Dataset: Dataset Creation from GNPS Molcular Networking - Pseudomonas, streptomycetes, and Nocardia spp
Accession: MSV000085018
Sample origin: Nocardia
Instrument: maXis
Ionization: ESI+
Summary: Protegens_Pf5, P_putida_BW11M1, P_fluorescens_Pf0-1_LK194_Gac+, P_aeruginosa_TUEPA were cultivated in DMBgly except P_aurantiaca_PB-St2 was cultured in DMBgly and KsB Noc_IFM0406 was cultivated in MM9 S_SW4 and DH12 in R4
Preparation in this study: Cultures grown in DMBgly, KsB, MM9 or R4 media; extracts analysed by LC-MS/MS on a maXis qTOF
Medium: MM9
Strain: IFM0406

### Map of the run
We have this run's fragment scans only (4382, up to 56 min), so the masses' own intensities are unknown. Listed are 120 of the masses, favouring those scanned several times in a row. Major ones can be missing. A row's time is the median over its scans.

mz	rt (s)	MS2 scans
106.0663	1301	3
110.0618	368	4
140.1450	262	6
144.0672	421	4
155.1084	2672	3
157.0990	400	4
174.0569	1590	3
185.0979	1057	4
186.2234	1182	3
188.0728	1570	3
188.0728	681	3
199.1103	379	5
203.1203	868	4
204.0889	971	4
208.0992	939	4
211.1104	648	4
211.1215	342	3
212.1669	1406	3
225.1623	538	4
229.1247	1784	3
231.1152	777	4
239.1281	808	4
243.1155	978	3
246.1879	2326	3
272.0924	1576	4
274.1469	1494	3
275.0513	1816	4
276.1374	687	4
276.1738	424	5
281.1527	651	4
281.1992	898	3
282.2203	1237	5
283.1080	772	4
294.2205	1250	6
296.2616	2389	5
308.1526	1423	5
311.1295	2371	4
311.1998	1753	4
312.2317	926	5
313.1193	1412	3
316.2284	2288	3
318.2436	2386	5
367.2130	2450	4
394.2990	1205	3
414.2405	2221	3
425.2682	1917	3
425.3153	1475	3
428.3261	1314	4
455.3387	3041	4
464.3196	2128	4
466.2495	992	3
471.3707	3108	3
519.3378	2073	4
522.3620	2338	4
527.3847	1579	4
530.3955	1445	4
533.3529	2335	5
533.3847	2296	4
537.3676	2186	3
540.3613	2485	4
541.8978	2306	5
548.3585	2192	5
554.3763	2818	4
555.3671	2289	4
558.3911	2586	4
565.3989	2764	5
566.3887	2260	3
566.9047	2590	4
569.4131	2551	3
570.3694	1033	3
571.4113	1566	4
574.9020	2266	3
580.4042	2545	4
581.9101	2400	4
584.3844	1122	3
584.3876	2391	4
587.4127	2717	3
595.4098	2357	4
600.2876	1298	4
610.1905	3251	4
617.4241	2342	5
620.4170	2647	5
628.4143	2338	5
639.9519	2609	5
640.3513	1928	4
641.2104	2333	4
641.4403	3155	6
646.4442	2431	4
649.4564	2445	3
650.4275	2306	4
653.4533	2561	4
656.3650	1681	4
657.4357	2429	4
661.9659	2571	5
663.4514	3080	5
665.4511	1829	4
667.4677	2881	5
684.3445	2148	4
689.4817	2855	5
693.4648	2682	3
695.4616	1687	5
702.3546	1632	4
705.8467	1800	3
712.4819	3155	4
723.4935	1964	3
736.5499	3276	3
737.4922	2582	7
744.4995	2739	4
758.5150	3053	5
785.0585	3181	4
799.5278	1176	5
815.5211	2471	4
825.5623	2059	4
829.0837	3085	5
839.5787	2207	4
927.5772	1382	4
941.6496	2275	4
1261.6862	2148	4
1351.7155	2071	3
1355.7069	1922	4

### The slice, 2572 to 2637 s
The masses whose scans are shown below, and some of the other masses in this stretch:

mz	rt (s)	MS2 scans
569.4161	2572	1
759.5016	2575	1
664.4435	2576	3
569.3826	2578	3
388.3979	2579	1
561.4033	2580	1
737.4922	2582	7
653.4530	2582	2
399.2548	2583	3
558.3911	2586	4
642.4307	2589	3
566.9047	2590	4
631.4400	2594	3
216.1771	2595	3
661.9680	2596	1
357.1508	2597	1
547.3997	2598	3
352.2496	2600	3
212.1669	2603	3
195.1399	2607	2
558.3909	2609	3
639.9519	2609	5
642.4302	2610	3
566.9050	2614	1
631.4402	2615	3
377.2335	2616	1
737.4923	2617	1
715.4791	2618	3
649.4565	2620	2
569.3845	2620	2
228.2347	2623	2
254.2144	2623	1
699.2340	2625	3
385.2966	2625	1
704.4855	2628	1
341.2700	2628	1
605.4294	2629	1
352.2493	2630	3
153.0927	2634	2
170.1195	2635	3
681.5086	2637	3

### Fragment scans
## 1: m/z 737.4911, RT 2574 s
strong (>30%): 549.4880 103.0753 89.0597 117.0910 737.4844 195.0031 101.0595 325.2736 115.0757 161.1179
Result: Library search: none. Formula candidates: C41H69O11+ 0.31. Small ions: 161.1179 C8H17O3+, 89.0597 C4H9O2+.

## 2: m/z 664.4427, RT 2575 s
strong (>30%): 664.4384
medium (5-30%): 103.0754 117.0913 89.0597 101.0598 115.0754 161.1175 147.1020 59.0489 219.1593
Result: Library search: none. Formula: undetermined. Small ions: 89.0597 C4H9O2+, 59.0489 C3H7O+.

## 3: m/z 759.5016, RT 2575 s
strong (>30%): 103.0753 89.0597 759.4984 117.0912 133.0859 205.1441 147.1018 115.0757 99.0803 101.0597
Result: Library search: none. Formula: undetermined. Small ions: 89.0597 C4H9O2+.

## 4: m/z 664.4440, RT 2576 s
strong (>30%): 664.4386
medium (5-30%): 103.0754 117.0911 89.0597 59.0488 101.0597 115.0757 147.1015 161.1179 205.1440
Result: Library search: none. Formula: undetermined. Small ions: 161.1179 C8H17O3+, 89.0597 C4H9O2+, 59.0488 C3H7O+.

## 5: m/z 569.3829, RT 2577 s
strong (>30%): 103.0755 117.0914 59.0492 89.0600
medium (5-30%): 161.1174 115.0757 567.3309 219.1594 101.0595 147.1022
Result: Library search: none. Formula: undetermined. Small ions: 147.1022 C7H15O3+, 89.0600 C4H9O2+, 59.0492 C3H7O+.

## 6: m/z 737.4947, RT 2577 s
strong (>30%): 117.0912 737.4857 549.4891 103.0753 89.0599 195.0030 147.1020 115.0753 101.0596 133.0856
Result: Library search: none. Formula candidates: C41H69O11+ 0.10. Small ions: 89.0599 C4H9O2+.

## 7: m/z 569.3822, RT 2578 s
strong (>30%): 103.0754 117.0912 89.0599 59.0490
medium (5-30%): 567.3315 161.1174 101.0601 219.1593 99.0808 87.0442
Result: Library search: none. Formula: undetermined. Small ions: 89.0599 C4H9O2+, 87.0442 C4H7O2+, 59.0490 C3H7O+.

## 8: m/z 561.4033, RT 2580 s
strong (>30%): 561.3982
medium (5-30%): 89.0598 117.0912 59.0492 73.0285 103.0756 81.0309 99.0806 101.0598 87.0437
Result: Ion formula probably C28H58NaO9+.
Annotated peaks:
59.0492 C3H7O+
73.0285 C3H5O2+
81.0309 C3H6NaO+
87.0437 C4H7O2+
89.0598 C4H9O2+
99.0806 C6H11O+
101.0598 C5H9O2+
103.0756 C5H11O2+
117.0912 C6H13O2+
561.3982 C28H58NaO9+ (precursor)

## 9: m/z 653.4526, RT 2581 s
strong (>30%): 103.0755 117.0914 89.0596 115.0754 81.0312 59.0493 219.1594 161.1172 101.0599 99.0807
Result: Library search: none. Formula candidates: C33H65O12+ 0.16. Small ions: 89.0596 C4H9O2+, 59.0493 C3H7O+.

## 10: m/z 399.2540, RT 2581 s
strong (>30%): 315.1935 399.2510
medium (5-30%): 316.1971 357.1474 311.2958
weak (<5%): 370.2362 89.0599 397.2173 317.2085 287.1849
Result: Ion formula probably C23H36NaO4+.

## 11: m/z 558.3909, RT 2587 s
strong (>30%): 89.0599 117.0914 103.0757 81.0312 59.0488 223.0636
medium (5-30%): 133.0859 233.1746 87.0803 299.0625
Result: [M+NH4]+ of C26H52O11; a weak lead is CCCCCCCCOCCOCCOCCOCCOCCOCCOCCOCCOCC(=O)O or something close to it.
Annotated peaks:
59.0488 C3H7O+
87.0803 C5H11O+
89.0599 C4H9O2+
103.0757 C5H11O2+
117.0914 C6H13O2+
133.0859 C6H13O3+
233.1746 C12H25O4+

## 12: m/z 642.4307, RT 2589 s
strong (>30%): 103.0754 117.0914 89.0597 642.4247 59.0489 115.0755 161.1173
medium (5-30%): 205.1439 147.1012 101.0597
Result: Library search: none. Formula: undetermined. Small ions: 89.0597 C4H9O2+, 59.0489 C3H7O+.

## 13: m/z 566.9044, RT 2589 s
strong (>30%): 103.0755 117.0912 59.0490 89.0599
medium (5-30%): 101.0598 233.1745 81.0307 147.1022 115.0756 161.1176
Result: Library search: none. Formula: undetermined. Small ions: 147.1022 C7H15O3+, 89.0599 C4H9O2+, 59.0490 C3H7O+.

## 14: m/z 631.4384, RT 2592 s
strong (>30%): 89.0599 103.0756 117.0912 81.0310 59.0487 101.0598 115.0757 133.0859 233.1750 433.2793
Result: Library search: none. Formula: undetermined. Small ions: 89.0599 C4H9O2+, 59.0487 C3H7O+.

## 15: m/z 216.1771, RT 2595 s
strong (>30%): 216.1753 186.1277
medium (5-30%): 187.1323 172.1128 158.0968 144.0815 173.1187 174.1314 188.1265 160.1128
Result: C15H22N+; most likely C15H21N as [M+H]+. No structure assigned.
Annotated peaks:
144.0815 C10H10N+
158.0968 C11H12N+
160.1128 C11H14N+
172.1128 C12H14N+
186.1277 C13H16N+
216.1753 C15H22N+ (precursor)

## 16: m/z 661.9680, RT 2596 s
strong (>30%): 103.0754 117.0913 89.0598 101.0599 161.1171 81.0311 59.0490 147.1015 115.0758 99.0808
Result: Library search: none. Formula: undetermined. Small ions: 89.0598 C4H9O2+, 59.0490 C3H7O+.

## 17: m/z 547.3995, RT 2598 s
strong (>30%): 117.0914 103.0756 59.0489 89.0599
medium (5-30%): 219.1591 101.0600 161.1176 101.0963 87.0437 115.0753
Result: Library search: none. Formula candidates: C28H55N2O8+ 0.14. Small ions: 89.0599 C4H9O2+, 87.0437 C4H7O2+, 59.0489 C3H7O+.

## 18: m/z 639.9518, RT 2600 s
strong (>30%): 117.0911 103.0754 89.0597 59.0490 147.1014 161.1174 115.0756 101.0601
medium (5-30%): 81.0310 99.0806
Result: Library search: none. Formula: undetermined. Small ions: 89.0597 C4H9O2+, 59.0490 C3H7O+.

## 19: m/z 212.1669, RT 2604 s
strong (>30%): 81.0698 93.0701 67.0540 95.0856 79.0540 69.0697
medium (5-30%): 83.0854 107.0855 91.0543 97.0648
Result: The ion is C12H22NO2+.
Annotated peaks:
67.0540 C5H7+
69.0697 C5H9+
79.0540 C6H7+
81.0698 C6H9+
83.0854 C6H11+
91.0543 C7H7+
93.0701 C7H9+
95.0856 C7H11+
97.0648 C6H9O+
107.0855 C8H11+
Candidates, with the chance of each:
12-amino-12-oxododecanoic acid, NC(=O)CCCCCCCCCCC(=O)O as [M+H-H2O]+ (in silico) (0.06)
azacyclotridecane-2,13-dione, O=C1CCCCCCCCCCC(=O)N1 as [M+H]+ (0.06)
none of these (0.88)

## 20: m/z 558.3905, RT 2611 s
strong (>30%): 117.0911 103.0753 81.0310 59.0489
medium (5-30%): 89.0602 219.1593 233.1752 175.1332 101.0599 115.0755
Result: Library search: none. Formula: undetermined. Small ions: 89.0602 C4H9O2+, 59.0489 C3H7O+.

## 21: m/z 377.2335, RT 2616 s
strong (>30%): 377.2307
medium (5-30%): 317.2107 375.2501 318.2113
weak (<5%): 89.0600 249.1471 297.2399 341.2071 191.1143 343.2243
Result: Ion formula probably C20H34NaO5+.

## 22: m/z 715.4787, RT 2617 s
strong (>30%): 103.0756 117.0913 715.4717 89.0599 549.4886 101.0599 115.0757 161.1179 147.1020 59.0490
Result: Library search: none. Formula: undetermined. Small ions: 161.1179 C8H17O3+, 89.0599 C4H9O2+, 59.0490 C3H7O+.

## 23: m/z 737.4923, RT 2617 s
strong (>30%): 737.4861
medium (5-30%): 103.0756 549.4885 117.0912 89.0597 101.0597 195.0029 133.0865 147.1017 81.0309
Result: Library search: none. Formula: undetermined. Small ions: 133.0865 C6H13O3+, 89.0597 C4H9O2+.

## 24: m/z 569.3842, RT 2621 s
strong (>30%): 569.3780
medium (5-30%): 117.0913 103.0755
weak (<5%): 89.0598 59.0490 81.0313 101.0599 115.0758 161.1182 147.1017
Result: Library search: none. Formula candidates: C30H53N2O8+ 0.31. Small ions: 161.1182 C8H17O3+, 89.0598 C4H9O2+, 59.0490 C3H7O+.

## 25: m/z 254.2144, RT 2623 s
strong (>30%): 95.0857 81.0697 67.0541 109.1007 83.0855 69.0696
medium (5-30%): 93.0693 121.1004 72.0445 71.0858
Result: The ion is C15H28NO2+.
Annotated peaks:
67.0541 C5H7+
69.0696 C5H9+
71.0858 C5H11+
81.0697 C6H9+
83.0855 C6H11+
93.0693 C7H9+
95.0857 C7H11+
109.1007 C8H13+
121.1004 C9H13+

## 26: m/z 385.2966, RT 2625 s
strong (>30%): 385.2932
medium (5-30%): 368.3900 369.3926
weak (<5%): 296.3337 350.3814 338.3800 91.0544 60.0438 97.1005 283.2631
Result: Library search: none. Formula: undetermined. Small ions: 97.1005 C7H13+, 91.0544 C7H7+, 60.0438 C2H6NO+.

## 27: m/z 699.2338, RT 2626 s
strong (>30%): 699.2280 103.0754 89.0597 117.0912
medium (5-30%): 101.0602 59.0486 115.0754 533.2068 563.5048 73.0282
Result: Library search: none. Formula: undetermined. Small ions: 89.0597 C4H9O2+, 73.0282 C3H5O2+, 59.0486 C3H7O+.

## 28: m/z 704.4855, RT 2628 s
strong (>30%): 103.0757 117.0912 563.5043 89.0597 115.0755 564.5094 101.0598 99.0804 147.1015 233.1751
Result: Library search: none. Formula: undetermined. Small ions: 89.0597 C4H9O2+.

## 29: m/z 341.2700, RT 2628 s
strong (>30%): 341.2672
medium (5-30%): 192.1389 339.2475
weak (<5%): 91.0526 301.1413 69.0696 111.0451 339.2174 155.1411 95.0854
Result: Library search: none. Formula: undetermined. Small ions: 111.0451 C6H7O2+, 95.0854 C7H11+, 69.0696 C5H9+.

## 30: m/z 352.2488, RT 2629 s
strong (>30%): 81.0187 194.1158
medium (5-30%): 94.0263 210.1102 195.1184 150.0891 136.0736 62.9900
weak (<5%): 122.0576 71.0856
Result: C18H35NNaO4+; most likely C18H35NO4 as [M+Na]+. No structure assigned.
Annotated peaks:
71.0856 C5H11+
94.0263 C3H5NNaO+
122.0576 C5H9NNaO+
136.0736 C6H11NNaO+
150.0891 C7H13NNaO+
194.1158 C9H17NNaO2+
210.1102 C9H17NNaO3+
Candidates for C18H35NO4 [M+Na]+, with the chance of each:
CCCCCCCCC1OOC(CCCCCCCC(N)=O)O1 (in silico) (0.19)
none of these (0.81)

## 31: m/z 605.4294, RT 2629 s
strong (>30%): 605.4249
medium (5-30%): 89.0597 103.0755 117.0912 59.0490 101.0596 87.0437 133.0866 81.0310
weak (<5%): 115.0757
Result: [M+Na]+ of C30H62O10: Polidocanol, CCCCCCCCCCCCOCCOCCOCCOCCOCCOCCOCCOCCOCCO, or an isomer much like it.
Annotated peaks:
59.0490 C3H7O+
81.0310 C3H6NaO+
87.0437 C4H7O2+
89.0597 C4H9O2+
101.0596 C5H9O2+
103.0755 C5H11O2+
115.0757 C6H11O2+
117.0912 C6H13O2+
133.0866 C6H13O3+
605.4249 C30H62NaO10+ (precursor)

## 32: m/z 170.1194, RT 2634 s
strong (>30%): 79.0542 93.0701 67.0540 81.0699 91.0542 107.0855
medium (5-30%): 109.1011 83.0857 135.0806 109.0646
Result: The ion is C9H16NO2+.
Annotated peaks:
67.0540 C5H7+
79.0542 C6H7+
81.0699 C6H9+
83.0857 C6H11+
91.0542 C7H7+
93.0701 C7H9+
107.0855 C8H11+
109.0646 C7H9O+
109.1011 C8H13+
135.0806 C9H11O+

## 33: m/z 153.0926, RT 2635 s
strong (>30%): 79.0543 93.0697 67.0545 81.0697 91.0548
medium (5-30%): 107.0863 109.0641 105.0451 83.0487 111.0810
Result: The ion is C9H13O2+.
Annotated peaks:
67.0545 C5H7+
79.0543 C6H7+
81.0697 C6H9+
83.0487 C5H7O+
91.0548 C7H7+
93.0697 C7H9+
107.0863 C8H11+
109.0641 C7H9O+
111.0810 C7H11O+

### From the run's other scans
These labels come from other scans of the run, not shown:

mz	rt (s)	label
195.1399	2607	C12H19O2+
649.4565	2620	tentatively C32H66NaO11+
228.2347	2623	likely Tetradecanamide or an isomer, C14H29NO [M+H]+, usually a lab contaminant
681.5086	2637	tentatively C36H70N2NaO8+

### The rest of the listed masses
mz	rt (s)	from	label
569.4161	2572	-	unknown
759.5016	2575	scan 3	unknown
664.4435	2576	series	likely a PEG-type polymer or detergent, one of a series 44.026 Da apart in neutral mass
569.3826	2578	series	likely a PEG-type polymer or detergent, one of a series 44.026 Da apart in neutral mass
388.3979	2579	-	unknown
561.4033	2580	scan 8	tentatively C28H58NaO9+
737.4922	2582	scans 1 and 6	unknown
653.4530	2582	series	likely a PEG-type polymer or detergent, one of a series 44.026 Da apart in neutral mass
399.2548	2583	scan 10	tentatively C23H36NaO4+
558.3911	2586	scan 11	tentatively CCCCCCCCOCCOCCOCCOCCOCCOCCOCCOCCOCC(=O)O or an isomer, C26H52O11 [M+NH4]+, usually a lab contaminant
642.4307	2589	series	likely a PEG-type polymer or detergent, one of a series 44.026 Da apart in neutral mass
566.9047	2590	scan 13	unknown
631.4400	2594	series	likely a PEG-type polymer or detergent, one of a series 44.026 Da apart in neutral mass
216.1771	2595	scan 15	probably C15H21N [M+H]+
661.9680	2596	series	likely a PEG-type polymer or detergent, one of a series 44.026 Da apart in neutral mass
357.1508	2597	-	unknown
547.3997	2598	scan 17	unknown
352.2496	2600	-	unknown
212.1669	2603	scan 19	C12H22NO2+
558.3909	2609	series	likely a PEG-type polymer or detergent, one of a series 44.026 Da apart in neutral mass
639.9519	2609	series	likely a PEG-type polymer or detergent, one of a series 44.026 Da apart in neutral mass
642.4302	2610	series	likely a PEG-type polymer or detergent, one of a series 44.026 Da apart in neutral mass
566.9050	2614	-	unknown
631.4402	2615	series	likely a PEG-type polymer or detergent, one of a series 44.026 Da apart in neutral mass
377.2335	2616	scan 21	tentatively C20H34NaO5+
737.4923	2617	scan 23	unknown
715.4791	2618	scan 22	unknown
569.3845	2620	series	likely a PEG-type polymer or detergent, one of a series 44.026 Da apart in neutral mass
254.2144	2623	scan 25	C15H28NO2+
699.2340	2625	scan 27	unknown
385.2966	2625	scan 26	unknown
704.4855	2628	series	likely a PEG-type polymer or detergent, one of a series 44.026 Da apart in neutral mass
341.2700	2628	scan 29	unknown
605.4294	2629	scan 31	Polidocanol or an isomer, C30H62O10 [M+Na]+, usually a lab contaminant
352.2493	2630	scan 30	probably C18H35NO4 [M+Na]+
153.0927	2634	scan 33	C9H13O2+
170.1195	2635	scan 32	C9H16NO2+